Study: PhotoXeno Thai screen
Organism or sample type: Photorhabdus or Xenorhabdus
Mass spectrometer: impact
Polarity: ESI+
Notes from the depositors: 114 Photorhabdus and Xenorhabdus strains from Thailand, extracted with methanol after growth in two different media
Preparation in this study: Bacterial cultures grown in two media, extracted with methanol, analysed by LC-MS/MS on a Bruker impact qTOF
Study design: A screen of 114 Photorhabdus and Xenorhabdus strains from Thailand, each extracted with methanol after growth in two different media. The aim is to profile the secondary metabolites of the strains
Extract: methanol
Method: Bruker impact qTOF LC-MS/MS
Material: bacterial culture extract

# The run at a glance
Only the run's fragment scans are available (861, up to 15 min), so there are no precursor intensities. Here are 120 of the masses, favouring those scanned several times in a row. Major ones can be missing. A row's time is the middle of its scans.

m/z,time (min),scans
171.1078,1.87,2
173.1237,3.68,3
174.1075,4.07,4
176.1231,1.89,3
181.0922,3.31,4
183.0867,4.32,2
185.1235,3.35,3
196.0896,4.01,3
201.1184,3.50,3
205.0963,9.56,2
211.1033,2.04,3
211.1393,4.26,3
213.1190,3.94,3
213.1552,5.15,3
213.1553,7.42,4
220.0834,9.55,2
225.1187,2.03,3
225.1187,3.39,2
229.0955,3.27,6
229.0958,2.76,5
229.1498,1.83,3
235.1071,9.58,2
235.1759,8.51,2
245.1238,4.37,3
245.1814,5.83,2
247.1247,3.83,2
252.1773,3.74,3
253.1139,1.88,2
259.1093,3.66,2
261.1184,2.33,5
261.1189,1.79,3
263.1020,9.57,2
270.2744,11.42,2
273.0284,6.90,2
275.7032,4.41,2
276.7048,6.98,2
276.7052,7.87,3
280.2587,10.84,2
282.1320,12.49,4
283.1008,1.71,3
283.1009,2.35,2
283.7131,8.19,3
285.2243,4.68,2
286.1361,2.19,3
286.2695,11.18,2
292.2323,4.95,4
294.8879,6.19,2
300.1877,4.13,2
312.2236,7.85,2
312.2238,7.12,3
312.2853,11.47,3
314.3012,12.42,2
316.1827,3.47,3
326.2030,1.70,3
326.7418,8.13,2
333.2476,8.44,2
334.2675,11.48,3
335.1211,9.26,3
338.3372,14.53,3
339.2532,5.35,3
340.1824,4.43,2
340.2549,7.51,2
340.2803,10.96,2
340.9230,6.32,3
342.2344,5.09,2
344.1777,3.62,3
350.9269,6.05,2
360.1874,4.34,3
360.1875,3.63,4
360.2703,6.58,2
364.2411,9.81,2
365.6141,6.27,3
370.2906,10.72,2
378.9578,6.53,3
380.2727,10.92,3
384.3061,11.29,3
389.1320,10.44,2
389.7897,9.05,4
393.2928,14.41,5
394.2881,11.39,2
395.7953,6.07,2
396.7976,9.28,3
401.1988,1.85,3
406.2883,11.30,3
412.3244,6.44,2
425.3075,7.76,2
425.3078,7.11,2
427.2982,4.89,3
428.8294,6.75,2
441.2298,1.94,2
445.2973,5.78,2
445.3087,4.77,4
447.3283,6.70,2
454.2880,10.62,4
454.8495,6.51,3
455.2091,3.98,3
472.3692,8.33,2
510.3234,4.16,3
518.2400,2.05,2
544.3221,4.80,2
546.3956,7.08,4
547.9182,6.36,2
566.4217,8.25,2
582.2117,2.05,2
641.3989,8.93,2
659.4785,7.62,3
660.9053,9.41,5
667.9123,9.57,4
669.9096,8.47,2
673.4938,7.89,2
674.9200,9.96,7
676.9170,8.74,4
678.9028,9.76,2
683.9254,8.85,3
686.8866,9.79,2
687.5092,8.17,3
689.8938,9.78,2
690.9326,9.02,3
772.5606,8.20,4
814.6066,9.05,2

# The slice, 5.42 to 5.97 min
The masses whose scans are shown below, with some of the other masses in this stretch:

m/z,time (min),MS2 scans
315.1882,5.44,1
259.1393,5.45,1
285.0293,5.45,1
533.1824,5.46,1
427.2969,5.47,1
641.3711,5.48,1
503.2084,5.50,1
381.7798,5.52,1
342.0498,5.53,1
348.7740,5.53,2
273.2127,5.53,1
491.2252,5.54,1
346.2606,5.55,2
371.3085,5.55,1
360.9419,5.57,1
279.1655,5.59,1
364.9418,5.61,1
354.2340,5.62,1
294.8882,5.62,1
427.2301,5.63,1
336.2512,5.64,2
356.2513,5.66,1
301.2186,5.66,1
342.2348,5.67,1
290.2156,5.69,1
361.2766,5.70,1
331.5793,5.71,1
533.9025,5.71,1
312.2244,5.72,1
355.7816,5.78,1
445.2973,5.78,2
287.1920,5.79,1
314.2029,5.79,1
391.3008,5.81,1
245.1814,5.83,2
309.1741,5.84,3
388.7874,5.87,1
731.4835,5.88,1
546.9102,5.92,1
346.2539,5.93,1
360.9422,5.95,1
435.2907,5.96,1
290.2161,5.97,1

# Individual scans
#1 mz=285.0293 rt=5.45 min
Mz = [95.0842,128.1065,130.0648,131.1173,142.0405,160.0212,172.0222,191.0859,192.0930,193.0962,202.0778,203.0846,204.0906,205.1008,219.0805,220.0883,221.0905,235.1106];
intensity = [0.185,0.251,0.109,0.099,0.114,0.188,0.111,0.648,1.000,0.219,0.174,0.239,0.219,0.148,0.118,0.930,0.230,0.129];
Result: Reads as calcium adduct ion (CaC10H14N2O3Cl+).

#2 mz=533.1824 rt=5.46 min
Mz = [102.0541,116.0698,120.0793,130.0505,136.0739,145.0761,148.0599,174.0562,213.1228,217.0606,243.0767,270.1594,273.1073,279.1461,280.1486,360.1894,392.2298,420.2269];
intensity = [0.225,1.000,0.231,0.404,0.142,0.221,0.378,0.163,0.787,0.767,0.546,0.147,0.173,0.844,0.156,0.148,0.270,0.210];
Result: Small ions: 116.0698 C5H10NO2+, 102.0541 C4H8NO2+. No confident formula. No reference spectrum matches.

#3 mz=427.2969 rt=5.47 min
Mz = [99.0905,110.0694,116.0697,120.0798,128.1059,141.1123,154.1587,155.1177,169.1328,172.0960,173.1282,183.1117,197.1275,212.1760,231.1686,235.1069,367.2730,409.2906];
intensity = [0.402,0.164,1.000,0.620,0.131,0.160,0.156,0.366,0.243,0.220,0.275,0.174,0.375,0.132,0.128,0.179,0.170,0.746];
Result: Tentatively leupeptin, CC(=O)NC(CC(C)C)C(=O)NC(CC(C)C)C(=O)NC(C=O)CCCNC(=N)N or a related isomer (C20H38N6O4, [M+H]+).
Peak assignments: 99.0905 C5H11N2+; 110.0694 C5H8N3+; 116.0697 C5H10NO2+; 120.0798 C8H10N+; 128.1059 C7H14NO+; 141.1123 C6H13N4+; 154.1587 C10H20N+; 155.1177 C8H15N2O+; 169.1328 C9H17N2O+; 172.0960 C8H14NO3+; 173.1282 C8H17N2O2+; 183.1117 C9H15N2O2+; 197.1275 C10H17N2O2+; 231.1686 C11H23N2O3+; 409.2906 C20H37N6O3+

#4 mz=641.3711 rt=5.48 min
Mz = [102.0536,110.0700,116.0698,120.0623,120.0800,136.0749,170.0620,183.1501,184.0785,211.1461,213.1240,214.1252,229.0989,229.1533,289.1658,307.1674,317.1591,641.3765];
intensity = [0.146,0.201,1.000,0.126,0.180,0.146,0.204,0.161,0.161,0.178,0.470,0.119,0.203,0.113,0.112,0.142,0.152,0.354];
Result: Small ions: 116.0698 C5H10NO2+, 102.0536 C4H8NO2+. No confident formula. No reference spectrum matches.

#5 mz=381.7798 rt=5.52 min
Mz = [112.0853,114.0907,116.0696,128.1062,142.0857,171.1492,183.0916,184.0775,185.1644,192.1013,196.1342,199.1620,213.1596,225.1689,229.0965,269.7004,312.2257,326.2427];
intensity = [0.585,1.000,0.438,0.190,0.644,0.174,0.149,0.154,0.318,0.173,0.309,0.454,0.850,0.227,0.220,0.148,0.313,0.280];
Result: Small ions: 116.0696 C5H10NO2+. No confident formula. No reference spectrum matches.

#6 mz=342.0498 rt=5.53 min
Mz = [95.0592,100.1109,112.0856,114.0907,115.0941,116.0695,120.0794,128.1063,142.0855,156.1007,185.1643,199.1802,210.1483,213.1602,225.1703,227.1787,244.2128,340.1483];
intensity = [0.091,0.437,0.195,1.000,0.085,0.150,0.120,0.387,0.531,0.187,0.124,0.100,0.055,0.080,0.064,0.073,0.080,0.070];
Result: Ion formula probably C16H12N3O4S+. This scan alone may not settle the call.

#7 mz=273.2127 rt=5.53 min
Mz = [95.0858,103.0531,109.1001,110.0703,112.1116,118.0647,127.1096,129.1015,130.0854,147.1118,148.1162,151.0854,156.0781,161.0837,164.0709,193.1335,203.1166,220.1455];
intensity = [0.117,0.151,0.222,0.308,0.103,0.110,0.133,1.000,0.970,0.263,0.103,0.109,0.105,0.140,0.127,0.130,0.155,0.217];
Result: Small ions: 112.1116 C7H14N+, 95.0858 C7H11+. Formula candidates: C14H29N2O3+ 0.12. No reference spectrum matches.

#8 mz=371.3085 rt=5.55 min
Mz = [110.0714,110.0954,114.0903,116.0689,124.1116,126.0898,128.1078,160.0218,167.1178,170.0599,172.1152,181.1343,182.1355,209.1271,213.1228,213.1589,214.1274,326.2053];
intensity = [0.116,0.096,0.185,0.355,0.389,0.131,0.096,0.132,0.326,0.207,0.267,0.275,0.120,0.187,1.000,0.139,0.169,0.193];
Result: Small ions: 128.1078 C7H14NO+, 116.0689 C5H10NO2+. No confident formula. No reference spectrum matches.

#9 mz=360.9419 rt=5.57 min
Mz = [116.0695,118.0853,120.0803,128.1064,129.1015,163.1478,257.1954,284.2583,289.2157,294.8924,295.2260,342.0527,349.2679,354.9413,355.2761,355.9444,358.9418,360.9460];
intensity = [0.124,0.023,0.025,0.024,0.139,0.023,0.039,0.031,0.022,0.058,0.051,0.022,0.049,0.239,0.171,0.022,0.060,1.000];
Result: Small ions: 118.0853 C5H12NO2+, 116.0695 C5H10NO2+. No confident formula. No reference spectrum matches.

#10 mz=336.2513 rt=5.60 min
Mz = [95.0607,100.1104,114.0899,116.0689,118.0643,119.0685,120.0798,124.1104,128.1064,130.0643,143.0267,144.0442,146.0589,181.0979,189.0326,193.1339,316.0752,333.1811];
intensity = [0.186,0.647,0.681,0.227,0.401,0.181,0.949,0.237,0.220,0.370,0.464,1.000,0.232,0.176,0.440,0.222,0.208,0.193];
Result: Ion formula probably C20H34NO3+.
Peak assignments: 100.1104 C6H14N+; 114.0899 C6H12NO+; 116.0689 C5H10NO2+; 118.0643 C8H8N+; 120.0798 C8H10N+; 124.1104 C8H14N+; 128.1064 C7H14NO+; 130.0643 C9H8N+; 144.0442 C9H6NO+; 146.0589 C9H8NO+; 181.0979 C14H13+
Possible structures for C20H33NO3 [M+H]+ (probability): Oxeladin, CCN(CC)CCOCCOC(=O)C(CC)(CC)c1ccccc1: 0.35; 3-amino-5-decyl-2-(2-methoxyethyl)benzoic acid, CCCCCCCCCCc1cc(N)c(CCOC)c(C(=O)O)c1: 0.04; none of these: 0.61

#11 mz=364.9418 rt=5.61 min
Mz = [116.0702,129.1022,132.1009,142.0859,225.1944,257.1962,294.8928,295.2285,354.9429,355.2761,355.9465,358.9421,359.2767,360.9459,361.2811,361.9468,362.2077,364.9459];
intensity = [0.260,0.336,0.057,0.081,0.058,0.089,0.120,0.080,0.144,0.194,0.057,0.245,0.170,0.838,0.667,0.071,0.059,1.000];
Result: Small ions: 116.0702 C5H10NO2+. No confident formula. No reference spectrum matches.

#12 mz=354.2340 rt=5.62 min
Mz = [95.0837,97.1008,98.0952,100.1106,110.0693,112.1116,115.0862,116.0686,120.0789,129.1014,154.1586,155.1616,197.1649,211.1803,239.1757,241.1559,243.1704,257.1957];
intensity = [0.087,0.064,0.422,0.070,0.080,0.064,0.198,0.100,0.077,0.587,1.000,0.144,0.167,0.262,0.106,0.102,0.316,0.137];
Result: Small ions: 154.1586 C10H20N+, 116.0686 C5H10NO2+, 115.0862 C5H11N2O+, 112.1116 C7H14N+, 100.1106 C6H14N+, 98.0952 C6H12N+, 97.1008 C7H13+. No confident formula. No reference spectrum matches.

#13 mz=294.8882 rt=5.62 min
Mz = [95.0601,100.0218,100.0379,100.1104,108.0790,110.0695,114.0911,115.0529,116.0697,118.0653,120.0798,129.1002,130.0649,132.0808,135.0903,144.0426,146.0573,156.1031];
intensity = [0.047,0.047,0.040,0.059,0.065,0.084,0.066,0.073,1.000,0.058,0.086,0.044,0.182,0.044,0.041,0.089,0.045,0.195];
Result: No confident formula. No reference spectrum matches.

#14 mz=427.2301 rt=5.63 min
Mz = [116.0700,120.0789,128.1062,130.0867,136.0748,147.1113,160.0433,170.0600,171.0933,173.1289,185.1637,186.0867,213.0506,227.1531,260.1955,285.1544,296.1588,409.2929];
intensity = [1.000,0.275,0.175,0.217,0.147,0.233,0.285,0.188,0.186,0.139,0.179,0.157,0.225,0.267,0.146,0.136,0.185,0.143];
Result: Small ions: 116.0700 C5H10NO2+. No confident formula. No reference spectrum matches.

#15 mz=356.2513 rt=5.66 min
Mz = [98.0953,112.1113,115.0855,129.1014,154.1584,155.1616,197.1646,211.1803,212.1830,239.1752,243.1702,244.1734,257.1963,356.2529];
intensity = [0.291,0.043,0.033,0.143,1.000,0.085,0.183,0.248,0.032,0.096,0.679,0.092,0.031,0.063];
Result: C18H34N3O4+; most likely C18H33N3O4 as [M+H]+. No structure assigned. This scan alone may not settle the call.
Peak assignments: 98.0953 C6H12N+; 112.1113 C7H14N+; 154.1584 C10H20N+; 197.1646 C11H21N2O+; 211.1803 C12H23N2O+; 239.1752 C13H23N2O2+; 356.2529 C18H34N3O4+ precursor

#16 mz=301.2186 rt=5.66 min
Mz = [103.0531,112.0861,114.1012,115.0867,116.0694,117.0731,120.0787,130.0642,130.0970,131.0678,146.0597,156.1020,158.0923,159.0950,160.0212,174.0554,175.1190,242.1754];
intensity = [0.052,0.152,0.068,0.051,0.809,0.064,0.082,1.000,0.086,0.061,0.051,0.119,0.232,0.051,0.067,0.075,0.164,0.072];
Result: Ion formula probably C14H29N4O3+. This scan alone may not settle the call.
Peak assignments: 103.0531 C8H7+; 112.0861 C5H10N3+; 114.1012 C5H12N3+; 115.0867 C5H11N2O+; 116.0694 C5H10NO2+; 120.0787 C8H10N+; 130.0642 C9H8N+; 130.0970 C5H12N3O+; 146.0597 C9H8NO+; 156.1020 C8H14NO2+; 158.0923 C6H12N3O2+; 175.1190 C6H15N4O2+; 242.1754 C13H24NO3+

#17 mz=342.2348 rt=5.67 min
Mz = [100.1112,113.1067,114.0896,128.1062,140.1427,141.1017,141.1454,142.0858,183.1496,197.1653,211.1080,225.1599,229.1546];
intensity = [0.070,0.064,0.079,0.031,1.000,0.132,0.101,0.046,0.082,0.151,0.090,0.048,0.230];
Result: Small ions: 140.1427 C9H18N+, 113.1067 C6H13N2+, 100.1112 C6H14N+. Formula candidates: C17H32N3O4+ 0.23. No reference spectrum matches.

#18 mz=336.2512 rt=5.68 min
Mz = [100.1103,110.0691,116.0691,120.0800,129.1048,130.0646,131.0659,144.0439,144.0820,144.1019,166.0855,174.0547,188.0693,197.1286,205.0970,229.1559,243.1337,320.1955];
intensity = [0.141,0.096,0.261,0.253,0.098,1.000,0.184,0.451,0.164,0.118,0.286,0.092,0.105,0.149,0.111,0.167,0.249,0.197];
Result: Ion formula probably C20H34NO3+.
Peak assignments: 100.1103 C6H14N+; 116.0691 C5H10NO2+; 120.0800 C8H10N+; 130.0646 C9H8N+; 144.0439 C9H6NO+; 144.1019 C7H14NO2+; 166.0855 C9H12NO2+
Possible structures for C20H33NO3 [M+H]+ (probability): Oxeladin, CCN(CC)CCOCCOC(=O)C(CC)(CC)c1ccccc1: 0.26; none of these: 0.74

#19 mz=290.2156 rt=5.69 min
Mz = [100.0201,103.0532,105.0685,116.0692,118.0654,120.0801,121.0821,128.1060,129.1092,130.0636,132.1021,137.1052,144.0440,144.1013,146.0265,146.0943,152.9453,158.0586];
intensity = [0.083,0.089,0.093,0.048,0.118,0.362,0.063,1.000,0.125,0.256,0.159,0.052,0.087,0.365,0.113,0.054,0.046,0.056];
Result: Formula candidates: C15H32NO2S+ 0.08. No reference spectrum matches.

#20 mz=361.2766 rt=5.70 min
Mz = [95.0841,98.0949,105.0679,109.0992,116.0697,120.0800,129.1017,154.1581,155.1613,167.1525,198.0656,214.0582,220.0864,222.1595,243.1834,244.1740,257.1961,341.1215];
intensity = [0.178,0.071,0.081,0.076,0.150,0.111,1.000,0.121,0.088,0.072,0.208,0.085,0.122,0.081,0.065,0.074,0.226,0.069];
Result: Small ions: 154.1581 C10H20N+, 116.0697 C5H10NO2+, 98.0949 C6H12N+. No confident formula. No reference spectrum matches.

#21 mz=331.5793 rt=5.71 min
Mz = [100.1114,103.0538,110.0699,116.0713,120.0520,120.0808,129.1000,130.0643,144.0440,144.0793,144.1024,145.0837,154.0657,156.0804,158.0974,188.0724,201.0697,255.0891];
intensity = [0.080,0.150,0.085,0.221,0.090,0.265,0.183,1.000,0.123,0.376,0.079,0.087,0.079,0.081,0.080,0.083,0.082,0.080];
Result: Small ions: 116.0713 C5H10NO2+, 100.1114 C6H14N+. No confident formula. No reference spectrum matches.

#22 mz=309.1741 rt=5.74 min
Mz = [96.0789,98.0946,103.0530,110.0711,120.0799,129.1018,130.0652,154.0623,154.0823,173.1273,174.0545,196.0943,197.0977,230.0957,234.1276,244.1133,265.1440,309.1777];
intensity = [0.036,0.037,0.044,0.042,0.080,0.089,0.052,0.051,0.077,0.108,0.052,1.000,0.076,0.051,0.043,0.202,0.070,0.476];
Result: C14H26N2NaO4+; most likely C14H26N2O4 as [M+Na]+. No structure assigned. This scan alone may not settle the call.
Peak assignments: 120.0799 C8H10N+; 130.0652 C9H8N+; 154.0823 C6H13NNaO2+; 309.1777 C14H26N2NaO4+ precursor

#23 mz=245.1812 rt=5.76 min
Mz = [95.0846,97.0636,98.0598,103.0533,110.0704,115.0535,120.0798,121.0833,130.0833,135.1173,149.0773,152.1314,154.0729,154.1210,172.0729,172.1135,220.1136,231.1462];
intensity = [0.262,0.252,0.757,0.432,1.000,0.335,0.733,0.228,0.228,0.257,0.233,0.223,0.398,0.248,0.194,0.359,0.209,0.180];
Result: No confident formula. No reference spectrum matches.

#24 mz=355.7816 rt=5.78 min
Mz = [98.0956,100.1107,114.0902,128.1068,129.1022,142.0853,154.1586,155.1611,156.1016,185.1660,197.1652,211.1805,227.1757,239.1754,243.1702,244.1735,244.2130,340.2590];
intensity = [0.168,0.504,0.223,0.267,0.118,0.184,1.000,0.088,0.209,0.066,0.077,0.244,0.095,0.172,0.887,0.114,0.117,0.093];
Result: Small ions: 154.1586 C10H20N+, 100.1107 C6H14N+, 98.0956 C6H12N+. No confident formula. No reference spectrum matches.

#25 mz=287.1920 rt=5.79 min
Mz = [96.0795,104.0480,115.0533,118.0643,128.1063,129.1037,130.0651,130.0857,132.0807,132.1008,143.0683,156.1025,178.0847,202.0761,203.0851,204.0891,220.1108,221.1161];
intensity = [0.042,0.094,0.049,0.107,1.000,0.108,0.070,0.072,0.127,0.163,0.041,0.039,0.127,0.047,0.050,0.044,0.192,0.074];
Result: Appears at about the same time as scan 22, and the two masses fit one molecule, C14H26N2O4, as [M+Na]+ there and [M+H]+ here. Going by this scan only: Formula candidates: C14H27N2O4+ 0.08. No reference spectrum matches.

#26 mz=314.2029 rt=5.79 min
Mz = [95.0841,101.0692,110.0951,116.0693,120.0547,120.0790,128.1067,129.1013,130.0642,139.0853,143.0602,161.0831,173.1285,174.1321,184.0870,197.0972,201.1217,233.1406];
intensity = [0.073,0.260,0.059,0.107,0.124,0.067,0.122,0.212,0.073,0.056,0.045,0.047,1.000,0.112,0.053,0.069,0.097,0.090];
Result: Small ions: 116.0693 C5H10NO2+, 101.0692 C4H9N2O+. No confident formula. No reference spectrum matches.

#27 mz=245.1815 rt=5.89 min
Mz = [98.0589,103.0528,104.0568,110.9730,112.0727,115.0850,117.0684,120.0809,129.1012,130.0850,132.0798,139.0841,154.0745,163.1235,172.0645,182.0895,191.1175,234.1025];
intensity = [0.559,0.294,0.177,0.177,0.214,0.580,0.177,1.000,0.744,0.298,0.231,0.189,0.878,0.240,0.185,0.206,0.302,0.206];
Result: Small ions: 115.0850 C5H11N2O+. Formula candidates: C12H25N2O3+ 0.10. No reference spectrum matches.

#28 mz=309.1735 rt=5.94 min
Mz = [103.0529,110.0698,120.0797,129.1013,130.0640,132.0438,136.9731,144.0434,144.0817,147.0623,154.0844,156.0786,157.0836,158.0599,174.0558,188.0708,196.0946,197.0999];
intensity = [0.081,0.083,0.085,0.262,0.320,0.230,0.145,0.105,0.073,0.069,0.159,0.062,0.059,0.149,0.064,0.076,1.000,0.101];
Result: C14H26N2NaO4+; most likely C14H26N2O4 as [M+Na]+. No structure assigned. This scan alone may not settle the call.
Peak assignments: 120.0797 C8H10N+; 130.0640 C9H8N+; 132.0438 C8H6NO+; 144.0434 C9H6NO+; 144.0817 C10H10N+; 158.0599 C10H8NO+

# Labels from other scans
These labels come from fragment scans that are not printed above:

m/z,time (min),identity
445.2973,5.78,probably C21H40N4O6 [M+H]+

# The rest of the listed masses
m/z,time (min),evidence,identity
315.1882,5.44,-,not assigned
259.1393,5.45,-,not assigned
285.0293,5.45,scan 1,probably a calcium adduct ion
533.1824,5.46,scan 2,not assigned
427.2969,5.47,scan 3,"tentatively leupeptin or an isomer, C20H38N6O4 [M+H]+"
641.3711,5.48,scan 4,not assigned
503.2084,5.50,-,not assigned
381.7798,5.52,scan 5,not assigned
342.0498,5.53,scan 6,tentatively C16H12N3O4S+
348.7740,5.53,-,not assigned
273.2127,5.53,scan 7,not assigned
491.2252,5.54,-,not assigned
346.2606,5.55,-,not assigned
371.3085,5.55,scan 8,not assigned
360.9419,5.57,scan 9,not assigned
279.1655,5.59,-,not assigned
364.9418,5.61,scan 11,not assigned
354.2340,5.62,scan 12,not assigned
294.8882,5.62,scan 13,not assigned
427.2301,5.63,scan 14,not assigned
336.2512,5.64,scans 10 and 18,tentatively C20H34NO3+
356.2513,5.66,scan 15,probably C18H33N3O4 [M+H]+
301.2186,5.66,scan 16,tentatively C14H29N4O3+
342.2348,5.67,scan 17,not assigned
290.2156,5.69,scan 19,not assigned
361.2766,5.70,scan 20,not assigned
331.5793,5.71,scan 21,not assigned
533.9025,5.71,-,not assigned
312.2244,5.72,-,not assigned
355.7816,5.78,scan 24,not assigned
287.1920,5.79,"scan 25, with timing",probably [M+H]+ of the molecule that gives 309.1741 (C14H26N2O4)
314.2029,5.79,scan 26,not assigned
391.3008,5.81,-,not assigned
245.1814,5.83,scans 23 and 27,not assigned
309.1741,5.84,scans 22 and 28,probably C14H26N2O4 [M+Na]+
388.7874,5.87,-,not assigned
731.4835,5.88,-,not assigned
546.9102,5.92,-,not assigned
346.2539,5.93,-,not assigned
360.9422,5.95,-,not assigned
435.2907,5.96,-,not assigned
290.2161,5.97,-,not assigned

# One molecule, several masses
- At 5.84 min, 2 masses probably come from one molecule, C14H26N2O4: 309.1741 [M+Na]+ and 287.1920 [M+H]+.